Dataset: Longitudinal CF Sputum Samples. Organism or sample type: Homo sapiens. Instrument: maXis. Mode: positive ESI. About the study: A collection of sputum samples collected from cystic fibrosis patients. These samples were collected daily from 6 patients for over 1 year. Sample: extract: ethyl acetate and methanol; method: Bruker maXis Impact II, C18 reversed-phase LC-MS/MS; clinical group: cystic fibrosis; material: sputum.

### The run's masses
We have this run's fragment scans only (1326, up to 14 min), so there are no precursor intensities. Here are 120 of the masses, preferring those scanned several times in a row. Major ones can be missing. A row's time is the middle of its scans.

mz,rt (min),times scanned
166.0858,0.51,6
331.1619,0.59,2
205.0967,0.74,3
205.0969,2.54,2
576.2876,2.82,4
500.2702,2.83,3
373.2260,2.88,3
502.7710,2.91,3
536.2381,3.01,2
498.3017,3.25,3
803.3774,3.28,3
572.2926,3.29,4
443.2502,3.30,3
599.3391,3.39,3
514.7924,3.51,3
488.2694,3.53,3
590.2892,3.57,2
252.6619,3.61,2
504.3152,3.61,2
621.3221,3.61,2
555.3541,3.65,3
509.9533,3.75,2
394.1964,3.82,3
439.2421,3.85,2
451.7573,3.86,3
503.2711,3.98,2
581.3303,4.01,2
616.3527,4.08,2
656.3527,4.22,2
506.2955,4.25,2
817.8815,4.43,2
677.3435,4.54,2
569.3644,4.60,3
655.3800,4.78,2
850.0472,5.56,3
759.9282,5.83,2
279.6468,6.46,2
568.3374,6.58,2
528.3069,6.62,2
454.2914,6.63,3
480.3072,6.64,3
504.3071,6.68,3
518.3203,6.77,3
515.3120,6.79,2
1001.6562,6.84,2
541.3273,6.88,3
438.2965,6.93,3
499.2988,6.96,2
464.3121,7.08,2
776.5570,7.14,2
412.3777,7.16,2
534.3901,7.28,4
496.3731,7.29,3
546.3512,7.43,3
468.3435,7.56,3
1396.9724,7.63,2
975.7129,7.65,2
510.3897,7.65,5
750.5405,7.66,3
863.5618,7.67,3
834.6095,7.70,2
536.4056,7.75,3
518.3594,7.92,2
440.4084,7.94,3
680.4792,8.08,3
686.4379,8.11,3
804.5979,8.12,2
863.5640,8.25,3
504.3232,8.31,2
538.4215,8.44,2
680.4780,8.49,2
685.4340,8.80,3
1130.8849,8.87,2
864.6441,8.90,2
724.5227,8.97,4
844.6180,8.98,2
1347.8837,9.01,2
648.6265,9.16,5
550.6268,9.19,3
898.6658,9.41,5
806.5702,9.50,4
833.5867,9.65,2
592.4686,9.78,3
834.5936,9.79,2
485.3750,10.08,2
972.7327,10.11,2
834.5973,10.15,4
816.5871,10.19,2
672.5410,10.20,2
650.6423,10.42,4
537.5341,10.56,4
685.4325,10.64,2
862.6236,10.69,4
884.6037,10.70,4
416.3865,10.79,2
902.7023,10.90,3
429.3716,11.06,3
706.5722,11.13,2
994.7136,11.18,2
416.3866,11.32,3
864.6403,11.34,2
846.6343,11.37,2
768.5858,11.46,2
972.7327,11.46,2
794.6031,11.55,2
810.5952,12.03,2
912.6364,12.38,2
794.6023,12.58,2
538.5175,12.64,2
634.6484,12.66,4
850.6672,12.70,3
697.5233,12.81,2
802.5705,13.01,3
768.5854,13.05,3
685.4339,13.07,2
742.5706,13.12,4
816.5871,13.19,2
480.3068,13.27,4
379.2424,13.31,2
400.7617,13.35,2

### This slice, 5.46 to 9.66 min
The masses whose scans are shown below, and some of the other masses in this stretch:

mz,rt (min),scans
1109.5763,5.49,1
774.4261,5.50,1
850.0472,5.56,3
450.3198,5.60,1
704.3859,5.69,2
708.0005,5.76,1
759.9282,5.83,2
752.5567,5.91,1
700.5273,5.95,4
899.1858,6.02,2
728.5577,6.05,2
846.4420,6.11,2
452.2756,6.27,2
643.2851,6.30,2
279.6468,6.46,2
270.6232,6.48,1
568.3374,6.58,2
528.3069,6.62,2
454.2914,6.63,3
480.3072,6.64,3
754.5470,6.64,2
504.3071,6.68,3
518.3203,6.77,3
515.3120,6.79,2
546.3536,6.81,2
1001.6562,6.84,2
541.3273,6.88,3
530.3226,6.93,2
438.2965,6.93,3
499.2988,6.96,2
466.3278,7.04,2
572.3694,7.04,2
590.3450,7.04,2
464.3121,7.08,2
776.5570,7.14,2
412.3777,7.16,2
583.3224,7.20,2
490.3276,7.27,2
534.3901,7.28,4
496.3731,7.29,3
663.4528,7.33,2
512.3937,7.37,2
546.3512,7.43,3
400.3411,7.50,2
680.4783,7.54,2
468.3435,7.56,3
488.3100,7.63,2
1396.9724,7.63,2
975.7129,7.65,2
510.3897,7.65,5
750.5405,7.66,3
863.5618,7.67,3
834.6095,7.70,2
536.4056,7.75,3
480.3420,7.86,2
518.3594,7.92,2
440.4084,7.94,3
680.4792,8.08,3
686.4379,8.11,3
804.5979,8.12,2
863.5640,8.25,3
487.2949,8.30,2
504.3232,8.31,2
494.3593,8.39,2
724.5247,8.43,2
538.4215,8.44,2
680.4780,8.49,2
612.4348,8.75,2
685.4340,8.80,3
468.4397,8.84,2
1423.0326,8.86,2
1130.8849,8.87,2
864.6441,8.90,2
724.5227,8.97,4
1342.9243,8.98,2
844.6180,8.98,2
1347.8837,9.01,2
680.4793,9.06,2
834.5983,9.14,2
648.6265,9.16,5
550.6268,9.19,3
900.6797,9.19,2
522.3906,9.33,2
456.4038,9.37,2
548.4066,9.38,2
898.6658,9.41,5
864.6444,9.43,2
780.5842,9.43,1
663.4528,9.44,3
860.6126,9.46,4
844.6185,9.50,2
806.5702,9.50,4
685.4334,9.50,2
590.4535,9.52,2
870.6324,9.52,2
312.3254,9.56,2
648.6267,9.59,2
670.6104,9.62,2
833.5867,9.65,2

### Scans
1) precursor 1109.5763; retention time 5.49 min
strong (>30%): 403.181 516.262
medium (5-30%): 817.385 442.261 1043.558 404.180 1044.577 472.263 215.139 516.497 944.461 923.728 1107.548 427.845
Best ion formula, uncertain: C59H85N2O18+. (p = 0.68).
Ranked candidates: Candicidin, CC1C=CC=CC=CC=CC=CC=CC=CC(OC2OC(C)C(O)C(N)C2O)CC(O)C(C(=O)O)C(O)CC(=O)CC(O)CC(O)CC(O)CC(=O)CCCC(=O)CC(=O)OC1C(C)CC(C)C(O)CC(=O)c1ccc(N)cc1 as [M+H]+ (0.34); CC1C=CC=CC=CC=CC=CC=CC=CC(OC2OC(C)C(O)C(O)C2N)CC(O)C(C(=O)O)C(O)CC(=O)CC(O)CC(O)CC(O)CC(=O)CCCC(=O)CC(=O)OC1C(C)CC(C)C(O)CC(=O)c1ccc(N)cc1 as [M+H]+ (0.06); CC1C=CC=CC=CC=CC=CC=CC=CC(OC2OC(C)C(O)C(=O)C2O)CC(O)C(C(=O)O)C(O)CC(=O)CC(O)CC(O)CCCC(=O)CCCC(=O)CC(=O)OC1C(C)CC(C)C(O)CC(=O)c1ccc(N)cc1 as [M+NH4]+ (0.06); CC1C=CC=CC=CC=CC=CC=CC=CC(OC2OC(C)C(O)C(N)C2O)CC(O)C(CC(=O)O)C(O)CC(=O)CC(O)CC(O)CC(O)CC(=O)CCCC(=O)CC(=O)OC1C(C)CC(C)C(O)CC(=O)c1ccncc1 as [M+H]+ (0.04); CC1C=CC=CC=CC=CC=CC=CC=CC(OC2OC(C)C(O)C(N)C2O)CC2OC(O)(CC(O)CC(O)CC(O)CC(=O)CCCC(=O)CC(=O)OC1C(C)CC(C)C(O)CC(=O)c1ccc(N)cc1)CC(O)C2C(=O)O as [M+H]+ (0.04); other (0.46)
Peak formulas, by exact mass: m/z 944.461 C49H70NO17+; m/z 516.497 C31H66NO4+; m/z 516.262 C21H42NO13+; m/z 472.263 C34H34NO+; m/z 442.261 C29H34N2O2+•; m/z 404.180 C22H28O7+•; m/z 215.139 C10H19N2O3+

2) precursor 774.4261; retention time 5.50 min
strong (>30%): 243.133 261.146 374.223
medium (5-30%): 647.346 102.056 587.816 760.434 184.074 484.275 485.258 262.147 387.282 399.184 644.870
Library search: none. No formula scored well.

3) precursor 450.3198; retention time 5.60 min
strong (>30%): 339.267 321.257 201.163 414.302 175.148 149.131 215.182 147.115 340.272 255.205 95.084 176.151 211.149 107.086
Composition C26H44NO5+; not identified further. This scan alone may not settle the call.

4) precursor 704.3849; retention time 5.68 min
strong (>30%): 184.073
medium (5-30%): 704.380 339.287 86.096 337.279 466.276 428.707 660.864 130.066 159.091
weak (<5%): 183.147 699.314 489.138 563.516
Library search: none. No formula scored well. By mass alone: 159.091 C10H11N2+, 86.096 C5H12N+.

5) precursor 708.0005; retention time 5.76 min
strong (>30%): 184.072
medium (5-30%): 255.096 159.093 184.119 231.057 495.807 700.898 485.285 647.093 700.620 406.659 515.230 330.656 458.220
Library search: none. No formula scored well.

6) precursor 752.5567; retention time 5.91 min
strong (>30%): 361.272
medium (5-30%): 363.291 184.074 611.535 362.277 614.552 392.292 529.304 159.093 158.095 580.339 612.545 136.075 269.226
Composition C43H79NO7P+; not identified further. (p = 0.98). Likely class: Glycerophospholipids.
Peak formulas, by exact mass: m/z 614.552 C40H72NO3+; m/z 612.545 C37H75NO3P+; m/z 363.291 C26H37N+•; m/z 361.272 C23H37O3+; m/z 269.226 C20H29+; m/z 158.095 C11H12N+; m/z 136.075 C8H10NO+

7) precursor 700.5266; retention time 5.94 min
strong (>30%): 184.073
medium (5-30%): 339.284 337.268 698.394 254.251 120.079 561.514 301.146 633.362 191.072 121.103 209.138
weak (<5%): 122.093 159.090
Composition C39H75NO7P+; not identified further. (p = 0.92).
Peak formulas, by exact mass: m/z 184.073 C5H15NO4P+

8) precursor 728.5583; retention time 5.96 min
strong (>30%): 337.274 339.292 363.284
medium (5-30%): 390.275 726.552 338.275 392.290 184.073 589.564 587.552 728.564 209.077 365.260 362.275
Composition C41H79NO7P+; not identified further. (p = 0.93). Likely class: Glycerophospholipids.
Peak formulas, by exact mass: m/z 728.564 C41H79NO7P+ (precursor); m/z 587.552 C36H76O3P+; m/z 392.290 C24H40O4+•; m/z 390.275 C20H41NO4P+; m/z 339.292 C24H37N+•; m/z 337.274 C21H37O3+; m/z 184.073 C5H15NO4P+

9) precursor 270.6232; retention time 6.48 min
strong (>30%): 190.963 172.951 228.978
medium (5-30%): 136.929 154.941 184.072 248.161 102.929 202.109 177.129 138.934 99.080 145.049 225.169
Likely inorganic or metal-containing ion. This scan alone may not settle the call. (p = 0.78)

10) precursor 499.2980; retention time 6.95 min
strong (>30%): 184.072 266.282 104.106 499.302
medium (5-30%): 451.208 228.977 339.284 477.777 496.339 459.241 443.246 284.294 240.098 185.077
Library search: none. No formula scored well. By mass alone: 104.106 C5H14NO+. Possible markers: 104.106 (choline).

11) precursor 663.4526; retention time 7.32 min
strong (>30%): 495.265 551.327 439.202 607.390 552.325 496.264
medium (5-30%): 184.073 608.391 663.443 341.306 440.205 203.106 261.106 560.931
[M+H]+ of C42H63O4P; probably Tris(2,4-di-tert-butylphenyl)phosphate, CC(C)(C)c1ccc(OP(=O)(Oc2ccc(C(C)(C)C)cc2C(C)(C)C)Oc2ccc(C(C)(C)C)cc2C(C)(C)C)c(C(C)(C)C)c1 or a near isomer. (p = 0.71).
Ranked candidates for C42H63O4P [M+H]+: Tris(2,4-di-tert-butylphenyl)phosphate, CC(C)(C)c1ccc(OP(=O)(Oc2ccc(C(C)(C)C)cc2C(C)(C)C)Oc2ccc(C(C)(C)C)cc2C(C)(C)C)c(C(C)(C)C)c1 (0.45); other (0.55)
Peak formulas, by exact mass: m/z 607.390 C38H56O4P+ loss of C4H8; m/z 551.327 C34H48O4P+; m/z 495.265 C30H40O4P+; m/z 439.202 C26H32O4P+

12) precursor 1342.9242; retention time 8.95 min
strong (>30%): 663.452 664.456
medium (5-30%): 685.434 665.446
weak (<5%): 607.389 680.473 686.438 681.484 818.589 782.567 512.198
Best ion formula, uncertain: C84H130NO8P2+. Another ion of the same compound would help confirm this. Much of the strong signal is not assigned to this ion.

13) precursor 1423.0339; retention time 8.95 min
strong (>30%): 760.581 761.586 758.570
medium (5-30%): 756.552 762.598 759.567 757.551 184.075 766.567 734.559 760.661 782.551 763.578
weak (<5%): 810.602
Best ion formula, uncertain: C77H150NO17P2+. Much of the strong signal is not assigned to this ion.

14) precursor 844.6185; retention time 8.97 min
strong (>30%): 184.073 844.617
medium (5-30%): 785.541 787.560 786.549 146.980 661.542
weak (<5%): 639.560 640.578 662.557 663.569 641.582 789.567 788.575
Best ion formula, uncertain: C48H88NNaO7P+. (p = 0.52).
Peak formulas, by exact mass: m/z 844.617 C48H88NNaO7P+ (precursor); m/z 787.560 C45H81NaO7P+ loss of C3H7N; m/z 786.549 C45H80NaO7P+•; m/z 785.541 C45H79NaO7P+ loss of C3H9N; m/z 146.980 C2H5NaO4P+

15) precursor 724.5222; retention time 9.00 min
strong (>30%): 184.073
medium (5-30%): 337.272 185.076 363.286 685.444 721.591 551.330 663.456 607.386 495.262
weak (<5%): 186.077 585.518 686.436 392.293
Composition C41H75NO7P+; not identified further. This scan alone may not settle the call. (p = 0.94).
Peak formulas, by exact mass: m/z 337.272 C21H37O3+; m/z 184.073 C5H15NO4P+

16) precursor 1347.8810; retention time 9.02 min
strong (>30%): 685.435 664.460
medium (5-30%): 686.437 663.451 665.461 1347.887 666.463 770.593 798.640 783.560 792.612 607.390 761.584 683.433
Best ion formula, uncertain: C84H126NaO8P2+. Another ion of the same compound would help confirm this. Much of the strong signal is not assigned to this ion.

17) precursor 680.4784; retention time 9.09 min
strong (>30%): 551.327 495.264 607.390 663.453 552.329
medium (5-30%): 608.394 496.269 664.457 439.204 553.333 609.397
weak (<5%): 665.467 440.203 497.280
[M+NH4]+ of C42H63O4P; probably Tris(2,4-di-tert-butylphenyl)phosphate, CC(C)(C)c1ccc(OP(=O)(Oc2ccc(C(C)(C)C)cc2C(C)(C)C)Oc2ccc(C(C)(C)C)cc2C(C)(C)C)c(C(C)(C)C)c1 or a near isomer. (p = 0.86).
Ranked candidates for C42H63O4P [M+NH4]+: Tris(2,4-di-tert-butylphenyl)phosphate, CC(C)(C)c1ccc(OP(=O)(Oc2ccc(C(C)(C)C)cc2C(C)(C)C)Oc2ccc(C(C)(C)C)cc2C(C)(C)C)c(C(C)(C)C)c1 (0.40); other (0.60)
Peak formulas, by exact mass: m/z 663.453 C42H64O4P+ loss of NH3; m/z 607.390 C38H56O4P+ loss of C4H11N; m/z 551.327 C34H48O4P+; m/z 495.264 C30H40O4P+

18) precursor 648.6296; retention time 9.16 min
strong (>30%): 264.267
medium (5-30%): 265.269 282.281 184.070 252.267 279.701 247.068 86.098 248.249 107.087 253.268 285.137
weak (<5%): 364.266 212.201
Best ion formula, uncertain: C42H82NO3+. (p = 0.72).
Peak formulas, by exact mass: m/z 264.267 C18H34N+; m/z 252.267 C17H34N+

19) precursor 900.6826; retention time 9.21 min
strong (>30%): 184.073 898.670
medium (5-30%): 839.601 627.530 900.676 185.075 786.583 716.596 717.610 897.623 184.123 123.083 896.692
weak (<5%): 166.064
Likely formula C54H94NO7P ([M+H]+, ion C54H95NO7P+). (p = 0.74).
Peak formulas, by exact mass: m/z 627.530 C41H71O4+; m/z 184.073 C5H15NO4P+; m/z 166.064 C12H8N+

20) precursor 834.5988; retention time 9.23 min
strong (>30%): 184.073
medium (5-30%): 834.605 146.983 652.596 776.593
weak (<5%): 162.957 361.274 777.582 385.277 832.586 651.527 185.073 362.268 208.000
Likely formula C48H84NO8P ([M+H]+, ion C48H85NO8P+). (p = 0.98).
Peak formulas, by exact mass: m/z 834.605 C48H85NO8P+ (precursor); m/z 776.593 C46H83NO6P+ loss of C2H2O2; m/z 361.274 C23H37O3+; m/z 184.073 C5H15NO4P+

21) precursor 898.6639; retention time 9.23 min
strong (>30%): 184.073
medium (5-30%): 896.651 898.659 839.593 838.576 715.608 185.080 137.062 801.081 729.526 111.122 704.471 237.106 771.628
Best ion formula, uncertain: C54H93NO7P+. (p = 0.74).
Peak formulas, by exact mass: m/z 898.659 C54H93NO7P+ (precursor); m/z 839.593 C51H84O7P+ loss of C3H9N; m/z 771.628 C52H83O4+; m/z 185.080 C9H13O4+; m/z 184.073 C5H15NO4P+

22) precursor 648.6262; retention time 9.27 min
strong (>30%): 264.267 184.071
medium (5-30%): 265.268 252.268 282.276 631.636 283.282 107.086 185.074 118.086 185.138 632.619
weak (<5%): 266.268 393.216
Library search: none. No formula scored well. By mass alone: 118.086 C5H12NO2+, 107.086 C8H11+.

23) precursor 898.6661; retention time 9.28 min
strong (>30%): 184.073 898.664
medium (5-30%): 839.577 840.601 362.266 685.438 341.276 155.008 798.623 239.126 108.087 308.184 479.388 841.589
Tentatively the lipid PC 46:7 (C54H94NO8P, [M+H-H2O]+). (p = 0.65).
Peak formulas, by exact mass: m/z 898.664 C54H93NO7P+ (precursor); m/z 479.388 C33H51O2+; m/z 308.184 C17H26NO4+; m/z 239.126 C13H19O4+; m/z 184.073 C5H15NO4P+

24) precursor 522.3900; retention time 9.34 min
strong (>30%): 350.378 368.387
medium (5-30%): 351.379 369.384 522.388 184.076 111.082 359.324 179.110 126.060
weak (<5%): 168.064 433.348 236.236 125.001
Likely the lipid LPE O-22:1 (C27H56NO6P, [M+H]+). This scan alone may not settle the call. (p = 0.74).
Peak formulas, by exact mass: m/z 522.388 C27H57NO6P+ (precursor); m/z 368.387 C24H50NO+; m/z 350.378 C24H48N+; m/z 236.236 C16H30N+; m/z 168.064 C8H10NO3+

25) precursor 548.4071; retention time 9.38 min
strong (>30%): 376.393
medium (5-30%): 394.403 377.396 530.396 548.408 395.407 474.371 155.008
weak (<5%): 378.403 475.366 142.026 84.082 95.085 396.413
Likely the lipid LPE O-24:2 (C29H58NO6P, [M+H]+). (p = 0.81).
Peak formulas, by exact mass: m/z 548.408 C29H59NO6P+ (precursor); m/z 530.396 C29H57NO5P+ loss of H2O; m/z 474.371 C26H53NO4P+ loss of C3H6O2; m/z 394.403 C26H52NO+; m/z 376.393 C26H50N+

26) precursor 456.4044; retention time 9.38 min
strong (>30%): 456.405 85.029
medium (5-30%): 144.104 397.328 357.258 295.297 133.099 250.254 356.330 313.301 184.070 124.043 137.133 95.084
Best ion formula, uncertain: C27H54NO4+. (p = 0.87). Likely class: Fatty Acyls.
Peak formulas, by exact mass: m/z 456.405 C27H54NO4+ (precursor); m/z 397.328 C24H45O4+ loss of C3H9N; m/z 356.330 C25H42N+; m/z 137.133 C10H17+; m/z 85.029 C4H5O2+

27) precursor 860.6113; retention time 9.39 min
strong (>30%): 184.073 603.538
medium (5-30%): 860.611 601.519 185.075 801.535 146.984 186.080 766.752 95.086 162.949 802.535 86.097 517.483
Tentatively the lipid PC 42:7 (C50H86NO8P, [M+H]+). (p = 0.58).
Peak formulas, by exact mass: m/z 860.611 C50H87NO8P+ (precursor); m/z 802.535 C46H77NO8P+ loss of C4H10; m/z 603.538 C42H69NO+•; m/z 601.519 C39H69O4+; m/z 517.483 C31H65O5+; m/z 184.073 C5H15NO4P+; m/z 146.984 C4H4O4P+; m/z 86.097 C5H12N+

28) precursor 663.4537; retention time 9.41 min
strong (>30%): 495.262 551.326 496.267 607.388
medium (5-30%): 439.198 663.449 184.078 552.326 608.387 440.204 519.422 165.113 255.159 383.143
Composition C42H64O4P+; not identified further. This scan alone may not settle the call.

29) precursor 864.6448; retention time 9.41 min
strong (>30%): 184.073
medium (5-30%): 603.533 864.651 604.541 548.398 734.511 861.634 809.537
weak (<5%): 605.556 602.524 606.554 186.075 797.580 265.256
Likely the lipid PC 42:5 (C50H90NO8P, [M+H]+). (p = 0.74).
Peak formulas, by exact mass: m/z 864.651 C50H91NO8P+ (precursor); m/z 734.511 C42H73NO7P+; m/z 604.541 C35H75NO4P+; m/z 603.533 C39H71O4+; m/z 602.524 C35H73NO4P+; m/z 184.073 C5H15NO4P+

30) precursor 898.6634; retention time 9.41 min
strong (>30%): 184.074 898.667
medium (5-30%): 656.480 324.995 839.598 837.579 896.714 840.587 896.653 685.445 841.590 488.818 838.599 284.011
Tentatively the lipid PC O-46:9 (C54H92NO7P, [M+H]+). This scan alone may not settle the call. (p = 0.69).
Peak formulas, by exact mass: m/z 898.667 C54H93NO7P+ (precursor); m/z 840.587 C50H83NO7P+ loss of C4H10; m/z 656.480 C40H67NO4P+; m/z 184.074 C5H15NO4P+

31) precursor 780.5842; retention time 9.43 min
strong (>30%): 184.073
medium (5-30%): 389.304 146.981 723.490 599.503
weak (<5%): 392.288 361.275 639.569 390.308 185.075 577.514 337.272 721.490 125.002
Best ion formula, uncertain: C45H83NO7P+.
Peak formulas, by exact mass: m/z 599.503 C39H67O4+; m/z 389.304 C25H41O3+; m/z 184.073 C5H15NO4P+

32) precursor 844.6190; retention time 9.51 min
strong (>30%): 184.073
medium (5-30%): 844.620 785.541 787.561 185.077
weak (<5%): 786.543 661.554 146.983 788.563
Best ion formula, uncertain: C48H88NNaO7P+. (p = 0.52).
Peak formulas, by exact mass: m/z 844.620 C48H88NNaO7P+ (precursor); m/z 787.561 C45H81NaO7P+ loss of C3H7N; m/z 785.541 C45H79NaO7P+ loss of C3H9N

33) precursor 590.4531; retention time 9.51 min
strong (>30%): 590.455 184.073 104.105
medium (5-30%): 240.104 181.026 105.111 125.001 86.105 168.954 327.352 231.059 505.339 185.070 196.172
Likely the lipid LPC O-24:2 (C32H64NO6P, [M+H]+).

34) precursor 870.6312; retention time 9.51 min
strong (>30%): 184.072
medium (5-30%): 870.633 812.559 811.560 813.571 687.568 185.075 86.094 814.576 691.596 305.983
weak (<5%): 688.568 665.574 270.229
Tentatively the lipid PC 44:7 (C52H90NO8P, [M+H-H2O]+). This scan alone may not settle the call. (p = 0.65).
Peak formulas, by exact mass: m/z 870.633 C52H89NO7P+ (precursor); m/z 812.559 C48H79NO7P+ loss of C4H10; m/z 811.560 C49H80O7P+ loss of C3H9N; m/z 184.072 C5H15NO4P+

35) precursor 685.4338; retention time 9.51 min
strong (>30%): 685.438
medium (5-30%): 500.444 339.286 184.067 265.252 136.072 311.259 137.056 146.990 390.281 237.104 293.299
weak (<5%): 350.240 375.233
Best ion formula, uncertain: C42H63NaO4P+. Another ion of the same compound would help confirm this.

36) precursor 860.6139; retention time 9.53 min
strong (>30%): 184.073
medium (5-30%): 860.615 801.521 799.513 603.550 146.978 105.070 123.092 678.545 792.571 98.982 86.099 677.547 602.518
Likely formula C50H86NO8P ([M+H]+, ion C50H87NO8P+). (p = 0.90).
Peak formulas, by exact mass: m/z 860.615 C50H87NO8P+ (precursor); m/z 678.545 C44H72NO4+; m/z 603.550 C43H71O+; m/z 184.073 C5H15NO4P+; m/z 105.070 C8H9+

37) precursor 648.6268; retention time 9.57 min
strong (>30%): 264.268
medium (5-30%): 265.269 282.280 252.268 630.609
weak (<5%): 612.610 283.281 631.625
Fragments are those of a ceramide. Mass fits Cer 18:1;O2/24:1, C42H81NO3, as [M+H]+.
Peak formulas, by exact mass: m/z 264.268 C18H34N+; m/z 252.268 C17H34N+

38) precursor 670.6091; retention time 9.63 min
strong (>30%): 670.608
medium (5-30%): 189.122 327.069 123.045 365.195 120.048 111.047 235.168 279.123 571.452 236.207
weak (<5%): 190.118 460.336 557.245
Elutes with scan 37, and the two masses fit one molecule, C42H81NO3, as [M+H]+ there and [M+Na]+ here. The ion is then C42H81NNaO3+.

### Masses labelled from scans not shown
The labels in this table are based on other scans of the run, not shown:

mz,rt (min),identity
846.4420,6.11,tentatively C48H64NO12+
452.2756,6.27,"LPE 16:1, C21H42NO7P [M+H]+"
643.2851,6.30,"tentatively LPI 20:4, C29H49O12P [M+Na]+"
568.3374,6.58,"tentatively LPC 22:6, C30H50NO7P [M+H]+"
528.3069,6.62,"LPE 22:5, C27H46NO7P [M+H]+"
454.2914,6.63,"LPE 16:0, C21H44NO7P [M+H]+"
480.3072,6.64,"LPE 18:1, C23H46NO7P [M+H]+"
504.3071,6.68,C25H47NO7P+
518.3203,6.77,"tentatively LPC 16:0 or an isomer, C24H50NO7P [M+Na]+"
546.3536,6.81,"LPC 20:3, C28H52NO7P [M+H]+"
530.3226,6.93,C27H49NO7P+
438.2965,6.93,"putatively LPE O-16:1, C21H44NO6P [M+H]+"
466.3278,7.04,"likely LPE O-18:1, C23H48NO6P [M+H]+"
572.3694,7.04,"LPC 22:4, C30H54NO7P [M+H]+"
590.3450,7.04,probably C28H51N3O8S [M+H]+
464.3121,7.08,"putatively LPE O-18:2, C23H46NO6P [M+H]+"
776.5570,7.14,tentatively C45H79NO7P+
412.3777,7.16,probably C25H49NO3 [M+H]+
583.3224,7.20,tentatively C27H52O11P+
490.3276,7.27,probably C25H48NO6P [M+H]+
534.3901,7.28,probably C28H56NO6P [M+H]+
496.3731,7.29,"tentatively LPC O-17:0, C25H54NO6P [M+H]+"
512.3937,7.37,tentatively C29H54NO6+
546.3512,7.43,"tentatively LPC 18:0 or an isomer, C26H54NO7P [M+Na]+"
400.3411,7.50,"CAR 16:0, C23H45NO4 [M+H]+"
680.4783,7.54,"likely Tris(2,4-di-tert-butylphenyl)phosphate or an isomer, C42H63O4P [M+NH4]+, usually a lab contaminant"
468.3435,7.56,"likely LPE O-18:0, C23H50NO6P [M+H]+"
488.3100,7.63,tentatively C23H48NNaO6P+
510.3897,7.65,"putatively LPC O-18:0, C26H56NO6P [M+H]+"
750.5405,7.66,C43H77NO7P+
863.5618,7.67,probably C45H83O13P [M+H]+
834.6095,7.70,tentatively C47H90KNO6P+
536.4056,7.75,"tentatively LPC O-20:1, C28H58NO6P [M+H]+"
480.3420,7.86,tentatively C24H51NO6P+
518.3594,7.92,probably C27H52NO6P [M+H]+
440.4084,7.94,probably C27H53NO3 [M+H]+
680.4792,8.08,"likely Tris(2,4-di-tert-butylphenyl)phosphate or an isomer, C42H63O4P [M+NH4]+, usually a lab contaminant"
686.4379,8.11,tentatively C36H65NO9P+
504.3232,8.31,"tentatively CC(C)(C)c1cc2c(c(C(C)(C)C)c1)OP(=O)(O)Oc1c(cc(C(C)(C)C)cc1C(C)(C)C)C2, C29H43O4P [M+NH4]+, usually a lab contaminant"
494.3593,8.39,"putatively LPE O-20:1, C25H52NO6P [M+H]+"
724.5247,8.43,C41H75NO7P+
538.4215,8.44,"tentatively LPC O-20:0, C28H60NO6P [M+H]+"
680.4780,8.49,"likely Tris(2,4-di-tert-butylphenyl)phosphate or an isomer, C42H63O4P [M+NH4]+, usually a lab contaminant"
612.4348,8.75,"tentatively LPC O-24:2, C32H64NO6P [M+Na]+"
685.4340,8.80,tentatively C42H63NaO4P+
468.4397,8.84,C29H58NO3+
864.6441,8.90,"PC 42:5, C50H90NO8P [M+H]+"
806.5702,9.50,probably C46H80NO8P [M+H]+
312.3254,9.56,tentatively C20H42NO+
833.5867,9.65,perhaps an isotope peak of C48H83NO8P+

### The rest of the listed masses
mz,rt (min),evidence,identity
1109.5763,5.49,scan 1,tentatively C59H85N2O18+
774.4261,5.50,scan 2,no label
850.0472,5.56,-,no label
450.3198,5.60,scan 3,probably C26H44NO5+
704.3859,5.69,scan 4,no label
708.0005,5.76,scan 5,no label
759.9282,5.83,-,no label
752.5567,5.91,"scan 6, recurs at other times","C43H79NO7P+ (perhaps background, or a peak's tail)"
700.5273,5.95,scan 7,C39H75NO7P+
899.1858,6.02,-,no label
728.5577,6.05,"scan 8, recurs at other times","C41H79NO7P+ (perhaps background, or a peak's tail)"
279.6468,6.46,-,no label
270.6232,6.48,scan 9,probably an inorganic or metal-containing ion
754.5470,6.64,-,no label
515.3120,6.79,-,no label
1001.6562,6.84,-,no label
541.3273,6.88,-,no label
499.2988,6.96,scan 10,no label
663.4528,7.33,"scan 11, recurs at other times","likely Tris(2,4-di-tert-butylphenyl)phosphate or an isomer, C42H63O4P [M+H]+, usually a lab contaminant (perhaps background, or a peak's tail)"
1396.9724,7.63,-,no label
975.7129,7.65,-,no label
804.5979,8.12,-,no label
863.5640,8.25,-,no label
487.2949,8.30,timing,"probably [M+H]+ of the molecule that gives 504.3232 (C29H43O4P), usually a lab contaminant"
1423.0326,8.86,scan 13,tentatively C77H150NO17P2+ (the spectrum may be mixed)
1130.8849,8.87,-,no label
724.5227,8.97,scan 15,probably C41H75NO7P+
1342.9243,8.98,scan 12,tentatively C84H130NO8P2+ (the spectrum may be mixed)
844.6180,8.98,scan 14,tentatively C48H88NNaO7P+
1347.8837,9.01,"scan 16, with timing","probably [2M+Na]+ of the molecule that gives 680.4793 (likely Tris(2,4-di-tert-butylphenyl)phosphate or an isomer), usually a lab contaminant"
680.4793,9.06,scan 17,"likely Tris(2,4-di-tert-butylphenyl)phosphate or an isomer, C42H63O4P [M+NH4]+, usually a lab contaminant"
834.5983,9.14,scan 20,probably C48H84NO8P [M+H]+
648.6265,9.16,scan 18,tentatively C42H82NO3+
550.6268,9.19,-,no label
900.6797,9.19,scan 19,probably C54H94NO7P [M+H]+
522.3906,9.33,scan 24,"likely LPE O-22:1, C27H56NO6P [M+H]+"
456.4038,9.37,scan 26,tentatively C27H54NO4+
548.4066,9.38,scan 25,"likely LPE O-24:2, C29H58NO6P [M+H]+"
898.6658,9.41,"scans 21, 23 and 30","tentatively PC 46:7, C54H94NO8P [M+H-H2O]+"
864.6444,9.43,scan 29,"likely PC 42:5, C50H90NO8P [M+H]+"
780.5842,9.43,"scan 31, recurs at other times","tentatively C45H83NO7P+ (perhaps background, or a peak's tail)"
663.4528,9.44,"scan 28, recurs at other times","probably C42H64O4P+ (perhaps background, or a peak's tail)"
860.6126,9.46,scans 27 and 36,"tentatively PC 42:7, C50H86NO8P [M+H]+"
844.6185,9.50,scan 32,tentatively C48H88NNaO7P+
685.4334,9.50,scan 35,tentatively C42H63NaO4P+
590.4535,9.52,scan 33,"likely LPC O-24:2, C32H64NO6P [M+H]+"
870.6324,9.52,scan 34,"tentatively PC 44:7, C52H90NO8P [M+H-H2O]+"
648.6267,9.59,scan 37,"Cer 18:1;O2/24:1, C42H81NO3 [M+H]+"
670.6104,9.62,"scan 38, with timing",probably [M+Na]+ of the molecule that gives 648.6267 (Cer 18:1;O2/24:1)

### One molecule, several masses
- At 8.31 min, 2 masses probably come from one molecule, tentatively CC(C)(C)c1cc2c(c(C(C)(C)C)c1)OP(=O)(O)Oc1c(cc(C(C)(C)C)cc1C(C)(C)C)C2 (C29H43O4P), usually a lab contaminant: 504.3232 [M+NH4]+ and 487.2949 [M+H]+.
- At 9.06 min, 2 masses probably come from one molecule, likely Tris(2,4-di-tert-butylphenyl)phosphate or an isomer (C42H63O4P), usually a lab contaminant: 680.4793 [M+NH4]+ and 1347.8837 [2M+Na]+.
- At 9.59 min, 2 masses probably come from one molecule, Cer 18:1;O2/24:1 (C42H81NO3): 648.6267 [M+H]+ and 670.6104 [M+Na]+.